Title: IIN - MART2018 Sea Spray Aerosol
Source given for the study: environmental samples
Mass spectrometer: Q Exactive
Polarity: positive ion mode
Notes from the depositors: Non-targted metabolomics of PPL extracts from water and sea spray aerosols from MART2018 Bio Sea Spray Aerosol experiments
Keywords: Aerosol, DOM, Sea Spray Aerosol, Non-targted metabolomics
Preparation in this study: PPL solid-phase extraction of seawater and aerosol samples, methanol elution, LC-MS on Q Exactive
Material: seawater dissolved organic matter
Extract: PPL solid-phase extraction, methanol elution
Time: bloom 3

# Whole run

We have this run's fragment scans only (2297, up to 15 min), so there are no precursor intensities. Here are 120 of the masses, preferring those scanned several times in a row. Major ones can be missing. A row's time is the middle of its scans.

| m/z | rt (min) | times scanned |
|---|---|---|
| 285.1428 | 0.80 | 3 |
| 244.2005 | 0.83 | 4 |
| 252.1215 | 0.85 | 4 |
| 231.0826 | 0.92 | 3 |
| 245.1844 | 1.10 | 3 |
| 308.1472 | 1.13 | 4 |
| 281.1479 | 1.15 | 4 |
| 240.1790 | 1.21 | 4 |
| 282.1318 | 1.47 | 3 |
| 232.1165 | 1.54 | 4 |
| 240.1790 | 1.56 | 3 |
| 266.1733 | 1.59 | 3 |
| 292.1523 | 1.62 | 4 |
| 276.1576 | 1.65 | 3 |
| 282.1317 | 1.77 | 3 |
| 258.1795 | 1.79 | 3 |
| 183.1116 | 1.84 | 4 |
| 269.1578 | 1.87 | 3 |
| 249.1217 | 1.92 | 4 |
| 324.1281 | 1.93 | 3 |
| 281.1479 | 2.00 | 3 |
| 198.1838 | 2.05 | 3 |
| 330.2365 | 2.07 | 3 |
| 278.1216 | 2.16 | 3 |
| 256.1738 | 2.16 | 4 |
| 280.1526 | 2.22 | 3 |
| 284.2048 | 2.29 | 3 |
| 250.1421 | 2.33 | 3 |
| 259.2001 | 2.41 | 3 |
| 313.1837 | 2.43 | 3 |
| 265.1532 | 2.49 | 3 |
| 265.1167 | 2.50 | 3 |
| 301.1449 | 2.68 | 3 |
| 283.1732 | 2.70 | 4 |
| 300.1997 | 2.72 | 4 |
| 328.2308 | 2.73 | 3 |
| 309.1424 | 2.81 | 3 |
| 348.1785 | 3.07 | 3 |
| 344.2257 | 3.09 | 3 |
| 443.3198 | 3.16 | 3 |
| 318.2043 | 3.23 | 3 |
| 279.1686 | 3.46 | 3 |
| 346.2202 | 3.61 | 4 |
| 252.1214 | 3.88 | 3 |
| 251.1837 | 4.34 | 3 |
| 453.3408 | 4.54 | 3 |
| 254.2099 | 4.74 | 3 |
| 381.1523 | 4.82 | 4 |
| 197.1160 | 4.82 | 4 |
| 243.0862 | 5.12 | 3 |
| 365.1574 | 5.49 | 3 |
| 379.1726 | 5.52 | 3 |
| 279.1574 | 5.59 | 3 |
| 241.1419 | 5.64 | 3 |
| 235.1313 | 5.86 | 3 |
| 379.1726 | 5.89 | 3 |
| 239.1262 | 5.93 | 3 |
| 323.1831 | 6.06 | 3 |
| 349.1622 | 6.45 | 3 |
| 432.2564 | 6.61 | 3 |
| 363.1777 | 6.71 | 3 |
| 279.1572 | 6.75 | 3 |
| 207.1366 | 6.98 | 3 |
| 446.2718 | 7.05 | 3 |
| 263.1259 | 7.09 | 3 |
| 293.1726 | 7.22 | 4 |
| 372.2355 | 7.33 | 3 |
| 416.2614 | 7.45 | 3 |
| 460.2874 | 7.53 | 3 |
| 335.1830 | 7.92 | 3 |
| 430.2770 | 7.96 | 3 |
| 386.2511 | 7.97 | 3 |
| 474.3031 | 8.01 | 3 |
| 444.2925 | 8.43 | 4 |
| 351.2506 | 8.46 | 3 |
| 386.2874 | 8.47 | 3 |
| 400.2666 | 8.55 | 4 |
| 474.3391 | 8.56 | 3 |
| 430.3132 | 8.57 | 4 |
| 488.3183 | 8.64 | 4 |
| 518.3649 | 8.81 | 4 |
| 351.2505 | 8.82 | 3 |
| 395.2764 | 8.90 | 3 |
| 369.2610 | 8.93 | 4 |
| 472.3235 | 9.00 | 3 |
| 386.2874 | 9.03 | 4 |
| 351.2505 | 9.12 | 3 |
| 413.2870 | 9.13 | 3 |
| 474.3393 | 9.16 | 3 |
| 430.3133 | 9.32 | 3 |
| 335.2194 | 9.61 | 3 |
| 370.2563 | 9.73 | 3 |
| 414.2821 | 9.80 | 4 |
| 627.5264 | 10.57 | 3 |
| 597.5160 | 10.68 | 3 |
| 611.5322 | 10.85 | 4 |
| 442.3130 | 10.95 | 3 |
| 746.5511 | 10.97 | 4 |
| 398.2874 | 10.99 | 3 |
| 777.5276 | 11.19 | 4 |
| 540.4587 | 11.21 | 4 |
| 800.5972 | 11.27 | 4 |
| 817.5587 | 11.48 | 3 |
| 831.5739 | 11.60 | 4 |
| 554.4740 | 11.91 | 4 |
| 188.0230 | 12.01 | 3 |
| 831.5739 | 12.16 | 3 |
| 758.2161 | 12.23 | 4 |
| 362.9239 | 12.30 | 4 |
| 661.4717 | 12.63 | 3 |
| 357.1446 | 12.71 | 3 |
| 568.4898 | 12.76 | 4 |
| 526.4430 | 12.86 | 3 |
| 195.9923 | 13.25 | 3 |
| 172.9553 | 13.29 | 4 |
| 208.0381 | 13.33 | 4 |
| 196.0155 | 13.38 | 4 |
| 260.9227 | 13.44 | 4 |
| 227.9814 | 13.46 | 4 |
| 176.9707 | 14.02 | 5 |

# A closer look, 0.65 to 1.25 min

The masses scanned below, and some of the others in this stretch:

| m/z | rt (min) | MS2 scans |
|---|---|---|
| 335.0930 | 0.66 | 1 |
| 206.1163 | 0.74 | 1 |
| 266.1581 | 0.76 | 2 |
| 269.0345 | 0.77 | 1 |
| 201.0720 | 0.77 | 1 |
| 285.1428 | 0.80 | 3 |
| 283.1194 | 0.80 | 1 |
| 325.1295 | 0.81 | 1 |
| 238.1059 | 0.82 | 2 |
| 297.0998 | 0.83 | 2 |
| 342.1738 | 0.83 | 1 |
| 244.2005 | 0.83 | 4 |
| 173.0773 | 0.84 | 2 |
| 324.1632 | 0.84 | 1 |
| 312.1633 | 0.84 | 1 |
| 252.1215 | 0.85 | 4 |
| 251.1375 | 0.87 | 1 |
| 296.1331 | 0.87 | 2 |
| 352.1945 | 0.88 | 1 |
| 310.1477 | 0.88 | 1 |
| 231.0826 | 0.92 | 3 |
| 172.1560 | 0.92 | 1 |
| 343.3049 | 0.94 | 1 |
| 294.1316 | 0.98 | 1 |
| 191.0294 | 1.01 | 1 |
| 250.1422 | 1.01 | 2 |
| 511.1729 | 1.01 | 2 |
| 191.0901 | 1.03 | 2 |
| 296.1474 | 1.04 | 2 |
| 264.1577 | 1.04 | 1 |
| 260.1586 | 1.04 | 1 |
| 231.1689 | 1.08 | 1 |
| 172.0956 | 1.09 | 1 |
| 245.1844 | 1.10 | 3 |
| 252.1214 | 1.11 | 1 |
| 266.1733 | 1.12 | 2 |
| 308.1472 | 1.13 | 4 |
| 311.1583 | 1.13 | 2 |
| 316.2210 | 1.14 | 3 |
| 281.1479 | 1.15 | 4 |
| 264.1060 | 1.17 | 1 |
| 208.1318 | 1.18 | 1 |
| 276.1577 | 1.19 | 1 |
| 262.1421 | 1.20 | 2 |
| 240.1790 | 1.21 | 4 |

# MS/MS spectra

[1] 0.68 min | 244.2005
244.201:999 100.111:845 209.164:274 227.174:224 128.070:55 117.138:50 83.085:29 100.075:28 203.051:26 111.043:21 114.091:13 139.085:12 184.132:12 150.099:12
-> [M+H]+ of C12H25N3O2; best candidate, uncertain: N'-(6-aminohexyl)hexanediamide, NCCCCCCNC(=O)CCCCC(N)=O.
Ranked candidates for C12H25N3O2 [M+H]+: N'-(6-aminohexyl)hexanediamide, NCCCCCCNC(=O)CCCCC(N)=O (0.52); none of these (0.48)
Peak assignments: 244.201 C12H26N3O2+ (precursor); 227.174 C12H23N2O2+ (loss of NH3); 209.164 C12H21N2O+ (loss of H2O + NH3); 128.070 C6H10NO2+; 117.138 C6H17N2+; 100.111 C6H14N+

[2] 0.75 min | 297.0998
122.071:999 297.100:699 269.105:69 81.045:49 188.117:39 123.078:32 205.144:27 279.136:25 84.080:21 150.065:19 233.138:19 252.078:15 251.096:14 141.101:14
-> Ion formula probably C12H17N4O3S+.
Peak assignments: 297.100 C12H17N4O3S+ (precursor); 269.105 C11H17N4O2S+ (loss of CO); 122.071 C6H8N3+; 81.045 C4H5N2+

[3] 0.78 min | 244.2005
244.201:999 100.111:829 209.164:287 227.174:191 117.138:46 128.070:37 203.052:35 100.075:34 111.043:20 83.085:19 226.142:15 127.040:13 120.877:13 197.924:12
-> [M+H]+ of C12H25N3O2; best candidate, uncertain: N'-(6-aminohexyl)hexanediamide, NCCCCCCNC(=O)CCCCC(N)=O.
Ranked candidates for C12H25N3O2 [M+H]+: N'-(6-aminohexyl)hexanediamide, NCCCCCCNC(=O)CCCCC(N)=O (0.52); none of these (0.48)
Peak assignments: 244.201 C12H26N3O2+ (precursor); 227.174 C12H23N2O2+ (loss of NH3); 209.164 C12H21N2O+ (loss of H2O + NH3); 128.070 C6H10NO2+; 117.138 C6H17N2+; 100.111 C6H14N+; 100.075 C5H10NO+

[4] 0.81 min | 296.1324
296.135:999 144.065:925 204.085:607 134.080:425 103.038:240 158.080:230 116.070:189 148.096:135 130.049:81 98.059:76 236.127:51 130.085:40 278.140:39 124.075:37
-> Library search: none. Ranked ion formulas (unconfirmed): C11H22NO8+, score 0.70. Under C11H22NO8+: fragments: 204.085 C8H14NO5+, 158.080 C7H12NO3+, 103.038 C4H7O3+. Losses from the precursor: C6H10O5 to 134.080, C6H12O6 to 116.070.

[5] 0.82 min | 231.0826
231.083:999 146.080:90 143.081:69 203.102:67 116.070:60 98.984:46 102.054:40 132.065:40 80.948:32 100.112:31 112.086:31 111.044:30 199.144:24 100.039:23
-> Ion formula probably C8H16NaO6+. The call may need more than this one scan.

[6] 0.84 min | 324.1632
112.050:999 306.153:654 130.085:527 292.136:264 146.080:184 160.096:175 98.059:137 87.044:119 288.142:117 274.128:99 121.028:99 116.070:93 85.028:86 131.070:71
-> Ion formula probably C13H26NO8+. The call may need more than this one scan.
Peak assignments: 306.153 C13H24NO7+ (loss of H2O); 292.136 C12H22NO7+ (loss of CH4O); 288.142 C13H22NO6+ (loss of 2 H2O); 160.096 C7H14NO3+; 146.080 C6H12NO3+; 131.070 C6H11O3+; 130.085 C6H12NO2+; 121.028 C7H5O2+; 116.070 C5H10NO2+; 98.059 C5H8NO+; 87.044 C4H7O2+; 85.028 C4H5O2+

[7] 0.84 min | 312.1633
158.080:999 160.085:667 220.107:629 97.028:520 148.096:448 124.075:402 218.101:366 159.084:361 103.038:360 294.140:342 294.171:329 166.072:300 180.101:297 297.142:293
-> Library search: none. No confident formula. By mass alone: 158.080 C7H12NO3+, 148.096 C6H14NO3+, 124.075 C7H10NO+, 103.038 C4H7O3+, 97.028 C5H5O2+.

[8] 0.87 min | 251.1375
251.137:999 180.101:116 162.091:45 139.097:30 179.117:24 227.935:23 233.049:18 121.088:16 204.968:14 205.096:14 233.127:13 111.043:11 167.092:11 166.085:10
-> Ion formula probably C13H19N2O3+. This ion alone may not settle the call.
Peak assignments: 251.137 C13H19N2O3+ (precursor); 233.127 C13H17N2O2+ (loss of H2O); 205.096 C11H13N2O2+ (loss of C2H6O); 180.101 C10H14NO2+ (loss of C3H5NO); 179.117 C10H15N2O+ (loss of C3H4O2); 166.085 C9H12NO2+ (loss of C4H7NO); 162.091 C10H12NO+ (loss of C3H7NO2); 121.088 C8H11N+•; 111.043 C6H7O2+

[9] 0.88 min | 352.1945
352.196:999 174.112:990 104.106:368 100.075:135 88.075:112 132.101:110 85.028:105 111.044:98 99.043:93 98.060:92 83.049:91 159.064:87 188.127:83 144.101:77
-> Composition C15H30NO8+; not identified further.
Peak assignments: 352.196 C15H30NO8+ (precursor); 188.127 C9H18NO3+; 174.112 C8H16NO3+; 159.064 C7H11O4+; 144.101 C7H14NO2+; 132.101 C6H14NO2+; 111.044 C6H7O2+; 104.106 C5H14NO+; 100.075 C5H10NO+; 99.043 C5H7O2+; 98.060 C5H8NO+; 88.075 C4H10NO+; 85.028 C4H5O2+; 83.049 C5H7O+

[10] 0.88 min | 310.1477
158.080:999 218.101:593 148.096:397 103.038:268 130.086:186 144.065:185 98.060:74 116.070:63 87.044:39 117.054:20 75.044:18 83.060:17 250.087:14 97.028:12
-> Composition C12H24NO8+; not identified further.
Peak assignments: 218.101 C9H16NO5+ (loss of C3H8O3); 158.080 C7H12NO3+; 148.096 C6H14NO3+; 144.065 C6H10NO3+; 130.086 C6H12NO2+; 116.070 C5H10NO2+; 103.038 C4H7O3+; 98.060 C5H8NO+

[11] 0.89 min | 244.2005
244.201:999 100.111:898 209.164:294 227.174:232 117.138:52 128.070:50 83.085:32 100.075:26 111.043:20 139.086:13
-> [M+H]+ of C12H25N3O2; best candidate, uncertain: N'-(6-aminohexyl)hexanediamide, NCCCCCCNC(=O)CCCCC(N)=O.
Ranked candidates for C12H25N3O2 [M+H]+: N'-(6-aminohexyl)hexanediamide, NCCCCCCNC(=O)CCCCC(N)=O (0.52); none of these (0.48)
Peak assignments: 244.201 C12H26N3O2+ (precursor); 227.174 C12H23N2O2+ (loss of NH3); 209.164 C12H21N2O+ (loss of H2O + NH3); 128.070 C6H10NO2+; 117.138 C6H17N2+; 100.111 C6H14N+

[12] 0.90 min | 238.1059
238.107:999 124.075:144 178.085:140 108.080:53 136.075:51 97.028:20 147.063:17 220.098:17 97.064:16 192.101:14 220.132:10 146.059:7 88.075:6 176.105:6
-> Composition C12H16NO4+; not identified further.
Peak assignments: 238.107 C12H16NO4+ (precursor); 192.101 C11H14NO2+ (loss of CH2O2); 178.085 C10H12NO2+ (loss of C2H4O2); 176.105 C11H14NO+ (loss of CH2O3); 146.059 C9H8NO+ (loss of C3H8O3); 136.075 C8H10NO+; 124.075 C7H10NO+; 108.080 C7H10N+; 97.064 C6H9O+; 97.028 C5H5O2+; 88.075 C4H10NO+

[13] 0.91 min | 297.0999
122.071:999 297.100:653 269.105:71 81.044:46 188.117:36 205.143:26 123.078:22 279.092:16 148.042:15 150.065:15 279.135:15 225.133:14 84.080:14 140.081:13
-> Ion formula probably C12H17N4O3S+.
Peak assignments: 297.100 C12H17N4O3S+ (precursor); 269.105 C11H17N4O2S+ (loss of CO); 122.071 C6H8N3+; 81.044 C4H5N2+

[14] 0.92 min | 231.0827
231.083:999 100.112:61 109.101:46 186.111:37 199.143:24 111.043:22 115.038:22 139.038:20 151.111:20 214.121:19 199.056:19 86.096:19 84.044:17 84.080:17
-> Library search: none. No confident formula. Losses from the precursor: CH4O to 199.056.

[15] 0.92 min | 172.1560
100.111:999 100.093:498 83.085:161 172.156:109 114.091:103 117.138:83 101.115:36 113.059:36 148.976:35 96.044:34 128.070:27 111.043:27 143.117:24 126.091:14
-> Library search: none. No confident formula. By mass alone: 117.138 C6H17N2+, 114.091 C6H12NO+, 100.111 C6H14N+.

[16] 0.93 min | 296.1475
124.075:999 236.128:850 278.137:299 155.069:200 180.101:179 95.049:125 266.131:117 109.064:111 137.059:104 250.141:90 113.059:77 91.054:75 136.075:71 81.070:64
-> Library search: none. No confident formula. Losses from the precursor: H2O to 278.137, C2H4O2 to 236.128. By mass alone: 155.069 C8H11O3+, 137.059 C8H9O2+, 136.075 C8H10NO+, 124.075 C7H10NO+, 113.059 C6H9O2+, 109.064 C7H9O+, 95.049 C6H7O+, 91.054 C7H7+, 81.070 C6H9+.

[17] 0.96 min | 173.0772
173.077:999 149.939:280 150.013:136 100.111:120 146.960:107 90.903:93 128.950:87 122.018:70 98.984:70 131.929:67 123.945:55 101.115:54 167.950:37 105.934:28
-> Ion formula probably C6H14NaO4+. This ion alone may not settle the call.

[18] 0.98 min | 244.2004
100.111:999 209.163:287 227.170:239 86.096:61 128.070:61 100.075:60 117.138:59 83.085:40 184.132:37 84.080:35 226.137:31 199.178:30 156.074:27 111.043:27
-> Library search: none. Ranked ion formulas (unconfirmed): C12H26N3O2+, score 0.35. Losses from the precursor: H2O + NH3 to 209.163. By mass alone: 128.070 C6H10NO2+, 117.138 C6H17N2+, 100.111 C6H14N+, 100.075 C5H10NO+, 86.096 C5H12N+.

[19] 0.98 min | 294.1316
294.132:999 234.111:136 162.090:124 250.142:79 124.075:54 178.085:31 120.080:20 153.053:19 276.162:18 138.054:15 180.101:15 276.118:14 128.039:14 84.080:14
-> Composition C15H20NO5+; not identified further.
Peak assignments: 294.132 C15H20NO5+ (precursor); 250.142 C14H20NO3+ (loss of CO2); 234.111 C13H16NO3+ (loss of C2H4O2); 180.101 C10H14NO2+; 178.085 C10H12NO2+; 162.090 C10H12NO+; 153.053 C8H9O3+; 138.054 C7H8NO2+; 124.075 C7H10NO+; 120.080 C8H10N+; 84.080 C5H10N+

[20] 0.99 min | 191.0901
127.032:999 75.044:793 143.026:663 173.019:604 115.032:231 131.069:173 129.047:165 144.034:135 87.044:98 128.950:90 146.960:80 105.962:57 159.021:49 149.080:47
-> Ion formula probably C8H15O5+. Much of the strong signal is not assigned to this ion.

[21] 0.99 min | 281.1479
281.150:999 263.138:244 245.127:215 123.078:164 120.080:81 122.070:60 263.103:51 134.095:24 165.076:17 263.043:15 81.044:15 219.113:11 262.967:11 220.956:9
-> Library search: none. No confident formula. Losses from the precursor: H2O to 263.138, 2 H2O to 245.127. By mass alone: 134.095 C9H12N+, 122.070 C6H8N3+, 120.080 C8H10N+, 81.044 C4H5N2+.

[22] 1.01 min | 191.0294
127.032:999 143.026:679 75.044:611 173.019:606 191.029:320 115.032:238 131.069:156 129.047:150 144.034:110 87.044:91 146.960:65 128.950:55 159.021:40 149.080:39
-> Likely formula C6H10N2OS2 ([M+H]+, ion C6H11N2OS2+).
Peak assignments: 191.029 C6H11N2OS2+ (precursor); 173.019 C6H9N2S2+ (loss of H2O); 143.026 C5H7N2OS+ (loss of CH4S); 129.047 C5H9N2S+ (loss of CH2OS); 127.032 C5H7N2S+ (loss of CH4OS); 115.032 C4H7N2S+ (loss of C2H4OS)

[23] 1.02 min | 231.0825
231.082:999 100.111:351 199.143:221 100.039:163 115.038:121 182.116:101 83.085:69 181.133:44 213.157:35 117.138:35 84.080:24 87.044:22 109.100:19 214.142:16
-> Ion formula probably C8H16NaO6+. The call may need more than this one scan.

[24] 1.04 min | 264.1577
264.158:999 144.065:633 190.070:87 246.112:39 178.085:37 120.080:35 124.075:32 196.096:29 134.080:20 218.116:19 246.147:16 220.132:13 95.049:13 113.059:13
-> Composition C15H22NO3+; not identified further.
Peak assignments: 264.158 C15H22NO3+ (precursor); 196.096 C10H14NO3+ (loss of C5H8); 178.085 C10H12NO2+ (loss of C5H10O); 144.065 C6H10NO3+; 124.075 C7H10NO+; 120.080 C8H10N+

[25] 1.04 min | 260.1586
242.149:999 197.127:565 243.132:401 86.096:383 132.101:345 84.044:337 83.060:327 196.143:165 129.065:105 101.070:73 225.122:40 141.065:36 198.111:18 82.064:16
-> Likely formula C11H21N3O4 ([M+H]+, ion C11H22N3O4+).
Ranked candidates for C11H21N3O4 [M+H]+: Gln-Ile, CCC(C)C(NC(=O)C(N)CCC(N)=O)C(=O)O (0.10); Gln-Leu, CC(C)CC(NC(=O)C(N)CCC(N)=O)C(=O)O (0.06); none of these (0.84)
Peak assignments: 243.132 C11H19N2O4+ (loss of NH3); 242.149 C11H20N3O3+ (loss of H2O); 197.127 C10H17N2O2+ (loss of CH5NO2); 196.143 C10H18N3O+ (loss of CH2O2 + H2O); 132.101 C6H14NO2+; 129.065 C5H9N2O2+; 101.070 C4H9N2O+; 86.096 C5H12N+; 84.044 C4H6NO+; 83.060 C4H7N2+

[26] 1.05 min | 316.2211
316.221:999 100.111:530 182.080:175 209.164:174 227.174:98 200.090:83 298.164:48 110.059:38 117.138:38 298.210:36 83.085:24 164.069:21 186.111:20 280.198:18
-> Ion formula probably C15H30N3O4+.
Peak assignments: 316.221 C15H30N3O4+ (precursor); 298.210 C15H28N3O3+ (loss of H2O); 227.174 C12H23N2O2+ (loss of C3H7NO2); 209.164 C12H21N2O+; 200.090 C9H14NO4+; 117.138 C6H17N2+; 110.059 C6H8NO+; 100.111 C6H14N+; 83.085 C6H11+

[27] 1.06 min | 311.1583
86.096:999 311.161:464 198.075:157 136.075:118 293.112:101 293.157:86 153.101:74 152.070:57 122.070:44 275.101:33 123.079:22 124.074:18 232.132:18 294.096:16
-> Likely formula C15H22N2O5 ([M+H]+, ion C15H23N2O5+).
Ranked candidates for C15H22N2O5 [M+H]+: CC(C)CC(N)C(=O)NC(Cc1ccc(O)c(O)c1)C(=O)O (0.12); CCC(C)C(N)C(=O)NC(Cc1ccc(O)c(O)c1)C(=O)O (in silico) (0.05); none of these (0.83)
Peak assignments: 311.161 C15H23N2O5+ (precursor); 198.075 C9H12NO4+; 153.101 C8H13N2O+; 152.070 C8H10NO2+; 136.075 C8H10NO+; 86.096 C5H12N+

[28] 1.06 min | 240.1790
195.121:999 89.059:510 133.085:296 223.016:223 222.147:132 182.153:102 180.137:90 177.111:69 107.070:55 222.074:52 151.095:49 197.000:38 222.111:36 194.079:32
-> Likely formula C10H22O5 ([M+NH4]+, ion C10H26NO5+). Class: Organooxygen compounds.
Ranked candidates for C10H22O5 [M+NH4]+: 3,6,9,12-Tetraoxatetradecan-1-ol, CCOCCOCCOCCOCCO (0.24); none of these (0.76)
Peak assignments: 195.121 C8H19O5+ (loss of C2H7N); 177.111 C8H17O4+; 151.095 C6H15O4+ (loss of C4H11NO); 107.070 C4H11O3+; 89.059 C4H9O2+

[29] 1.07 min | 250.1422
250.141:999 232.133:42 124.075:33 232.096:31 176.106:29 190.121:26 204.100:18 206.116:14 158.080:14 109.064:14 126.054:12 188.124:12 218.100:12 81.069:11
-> Composition C14H20NO3+; not identified further.
Peak assignments: 250.141 C14H20NO3+ (precursor); 232.133 C14H18NO2+ (loss of H2O); 206.116 C12H16NO2+ (loss of C2H4O); 204.100 C12H14NO2+ (loss of C2H6O); 190.121 C12H16NO+ (loss of C2H4O2); 176.106 C11H14NO+ (loss of C3H6O2); 158.080 C7H12NO3+ (loss of C7H8); 126.054 C6H8NO2+; 124.075 C7H10NO+; 109.064 C7H9O+; 81.069 C6H9+

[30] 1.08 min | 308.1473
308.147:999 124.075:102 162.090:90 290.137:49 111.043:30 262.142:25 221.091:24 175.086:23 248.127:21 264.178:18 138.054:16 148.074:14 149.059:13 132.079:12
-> Composition C16H22NO5+; not identified further.
Peak assignments: 308.147 C16H22NO5+ (precursor); 290.137 C16H20NO4+ (loss of H2O); 262.142 C15H20NO3+ (loss of CH2O2); 248.127 C14H18NO3+ (loss of C2H4O2); 162.090 C10H12NO+; 149.059 C9H9O2+; 148.074 C9H10NO+; 138.054 C7H8NO2+; 132.079 C9H10N+; 124.075 C7H10NO+; 111.043 C6H7O2+

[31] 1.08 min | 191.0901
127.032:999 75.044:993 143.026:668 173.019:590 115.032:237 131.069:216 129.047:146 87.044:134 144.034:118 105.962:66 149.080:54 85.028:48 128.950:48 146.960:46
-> Ion formula probably C8H15O5+. Much of the strong signal is not assigned to this ion.

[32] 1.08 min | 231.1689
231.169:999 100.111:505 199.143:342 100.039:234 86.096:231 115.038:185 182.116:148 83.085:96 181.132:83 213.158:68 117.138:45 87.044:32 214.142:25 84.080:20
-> [M+H]+ of C11H22N2O3; best candidate, uncertain: methyl 4-(6-aminohexylamino)-4-oxobutanoate, COC(=O)CCC(=O)NCCCCCCN.
Ranked candidates for C11H22N2O3 [M+H]+: methyl 4-(6-aminohexylamino)-4-oxobutanoate, COC(=O)CCC(=O)NCCCCCCN (0.54); 5-(6-aminohexylamino)-5-oxopentanoic acid, NCCCCCCNC(=O)CCCC(=O)O (0.06); none of these (0.40)
Peak assignments: 231.169 C11H23N2O3+ (precursor); 214.142 C11H20NO3+ (loss of NH3); 213.158 C11H21N2O2+ (loss of H2O); 199.143 C10H19N2O2+ (loss of CH4O); 182.116 C10H16NO2+; 181.132 C10H17N2O+; 117.138 C6H17N2+; 115.038 C5H7O3+; 100.111 C6H14N+; 100.039 C4H6NO2+; 87.044 C4H7O2+; 86.096 C5H12N+; 83.085 C6H11+

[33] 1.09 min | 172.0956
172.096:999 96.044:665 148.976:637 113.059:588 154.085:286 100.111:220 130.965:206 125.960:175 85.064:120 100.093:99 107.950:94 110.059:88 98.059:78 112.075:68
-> Ion formula probably C8H14NO3+.
Peak assignments: 172.096 C8H14NO3+ (precursor); 154.085 C8H12NO2+ (loss of H2O); 113.059 C6H9O2+ (loss of C2H5NO); 112.075 C6H10NO+ (loss of C2H4O2); 110.059 C6H8NO+ (loss of C2H6O2); 100.111 C6H14N+ (loss of C2O3); 98.059 C5H8NO+ (loss of C3H6O2); 96.044 C5H6NO+ (loss of C3H8O2); 85.064 C5H9O+ (loss of C3H5NO2)

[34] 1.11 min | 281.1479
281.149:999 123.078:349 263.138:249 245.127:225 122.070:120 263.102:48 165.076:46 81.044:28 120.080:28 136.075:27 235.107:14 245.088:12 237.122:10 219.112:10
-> Composition C14H21N2O4+; not identified further.

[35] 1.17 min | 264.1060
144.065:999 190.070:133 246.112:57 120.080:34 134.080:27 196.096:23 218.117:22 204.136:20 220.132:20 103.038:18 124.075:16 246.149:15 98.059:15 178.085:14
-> Likely formula C10H17NO7 ([M+H]+, ion C10H18NO7+).
Ranked candidates for C10H17NO7 [M+H]+: CC(O)C(NC(CCCC(=O)O)C(=O)O)C(=O)O (0.10); 2-acetamido-5-(2,3-dihydroxypropoxy)-5-oxopentanoic acid, CC(=O)NC(CCC(=O)OCC(O)CO)C(=O)O (0.08); none of these (0.82)
Peak assignments: 190.070 C7H12NO5+ (loss of C3H6O2); 144.065 C6H10NO3+

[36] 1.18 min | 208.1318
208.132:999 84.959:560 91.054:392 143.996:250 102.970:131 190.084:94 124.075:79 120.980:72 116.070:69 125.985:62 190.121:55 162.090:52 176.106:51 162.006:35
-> Composition C12H18NO2+; not identified further.

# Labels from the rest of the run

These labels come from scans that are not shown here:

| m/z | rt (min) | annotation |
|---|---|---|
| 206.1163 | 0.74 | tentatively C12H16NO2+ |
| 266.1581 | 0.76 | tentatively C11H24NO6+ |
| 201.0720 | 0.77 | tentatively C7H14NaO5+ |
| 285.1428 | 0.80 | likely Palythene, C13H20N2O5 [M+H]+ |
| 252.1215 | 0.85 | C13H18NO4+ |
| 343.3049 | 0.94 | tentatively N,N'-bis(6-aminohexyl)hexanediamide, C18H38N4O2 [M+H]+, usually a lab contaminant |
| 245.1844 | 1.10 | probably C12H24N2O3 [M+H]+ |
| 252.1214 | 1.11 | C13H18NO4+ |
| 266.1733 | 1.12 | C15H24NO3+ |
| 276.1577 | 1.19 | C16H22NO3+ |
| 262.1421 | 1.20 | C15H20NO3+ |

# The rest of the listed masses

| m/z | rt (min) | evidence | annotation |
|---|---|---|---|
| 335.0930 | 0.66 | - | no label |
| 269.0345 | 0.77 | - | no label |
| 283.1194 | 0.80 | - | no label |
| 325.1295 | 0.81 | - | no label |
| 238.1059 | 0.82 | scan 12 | C12H16NO4+ |
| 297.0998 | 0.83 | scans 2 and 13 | tentatively C12H17N4O3S+ |
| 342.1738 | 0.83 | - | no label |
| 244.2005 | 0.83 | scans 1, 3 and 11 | tentatively N'-(6-aminohexyl)hexanediamide, C12H25N3O2 [M+H]+, usually a lab contaminant |
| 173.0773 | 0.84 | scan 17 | tentatively C6H14NaO4+ |
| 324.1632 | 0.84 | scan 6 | tentatively C13H26NO8+ |
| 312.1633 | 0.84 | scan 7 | no label |
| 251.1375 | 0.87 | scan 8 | tentatively C13H19N2O3+ |
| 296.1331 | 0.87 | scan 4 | no label |
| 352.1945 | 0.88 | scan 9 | C15H30NO8+ |
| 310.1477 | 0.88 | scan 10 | C12H24NO8+ |
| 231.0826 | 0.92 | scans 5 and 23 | tentatively C8H16NaO6+ |
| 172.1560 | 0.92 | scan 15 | no label |
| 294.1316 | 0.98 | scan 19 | C15H20NO5+ |
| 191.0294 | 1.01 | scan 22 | probably C6H10N2OS2 [M+H]+ |
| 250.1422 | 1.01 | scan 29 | C14H20NO3+ |
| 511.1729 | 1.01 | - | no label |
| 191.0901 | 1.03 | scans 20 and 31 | tentatively C8H15O5+ (the spectrum may be mixed) |
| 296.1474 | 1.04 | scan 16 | no label |
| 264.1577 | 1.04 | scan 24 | C15H22NO3+ |
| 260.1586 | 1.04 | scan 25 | probably C11H21N3O4 [M+H]+ |
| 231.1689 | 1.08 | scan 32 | tentatively methyl 4-(6-aminohexylamino)-4-oxobutanoate, C11H22N2O3 [M+H]+, usually a lab contaminant |
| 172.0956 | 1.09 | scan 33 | tentatively C8H14NO3+ |
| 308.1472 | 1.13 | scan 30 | C16H22NO5+ |
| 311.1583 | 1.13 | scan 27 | probably C15H22N2O5 [M+H]+ |
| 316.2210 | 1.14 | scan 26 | tentatively C15H30N3O4+ |
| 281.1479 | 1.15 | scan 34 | probably C14H21N2O4+ |
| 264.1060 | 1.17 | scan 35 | probably C10H17NO7 [M+H]+ |
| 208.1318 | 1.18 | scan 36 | probably C12H18NO2+ |
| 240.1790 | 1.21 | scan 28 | probably C10H22O5 [M+NH4]+ |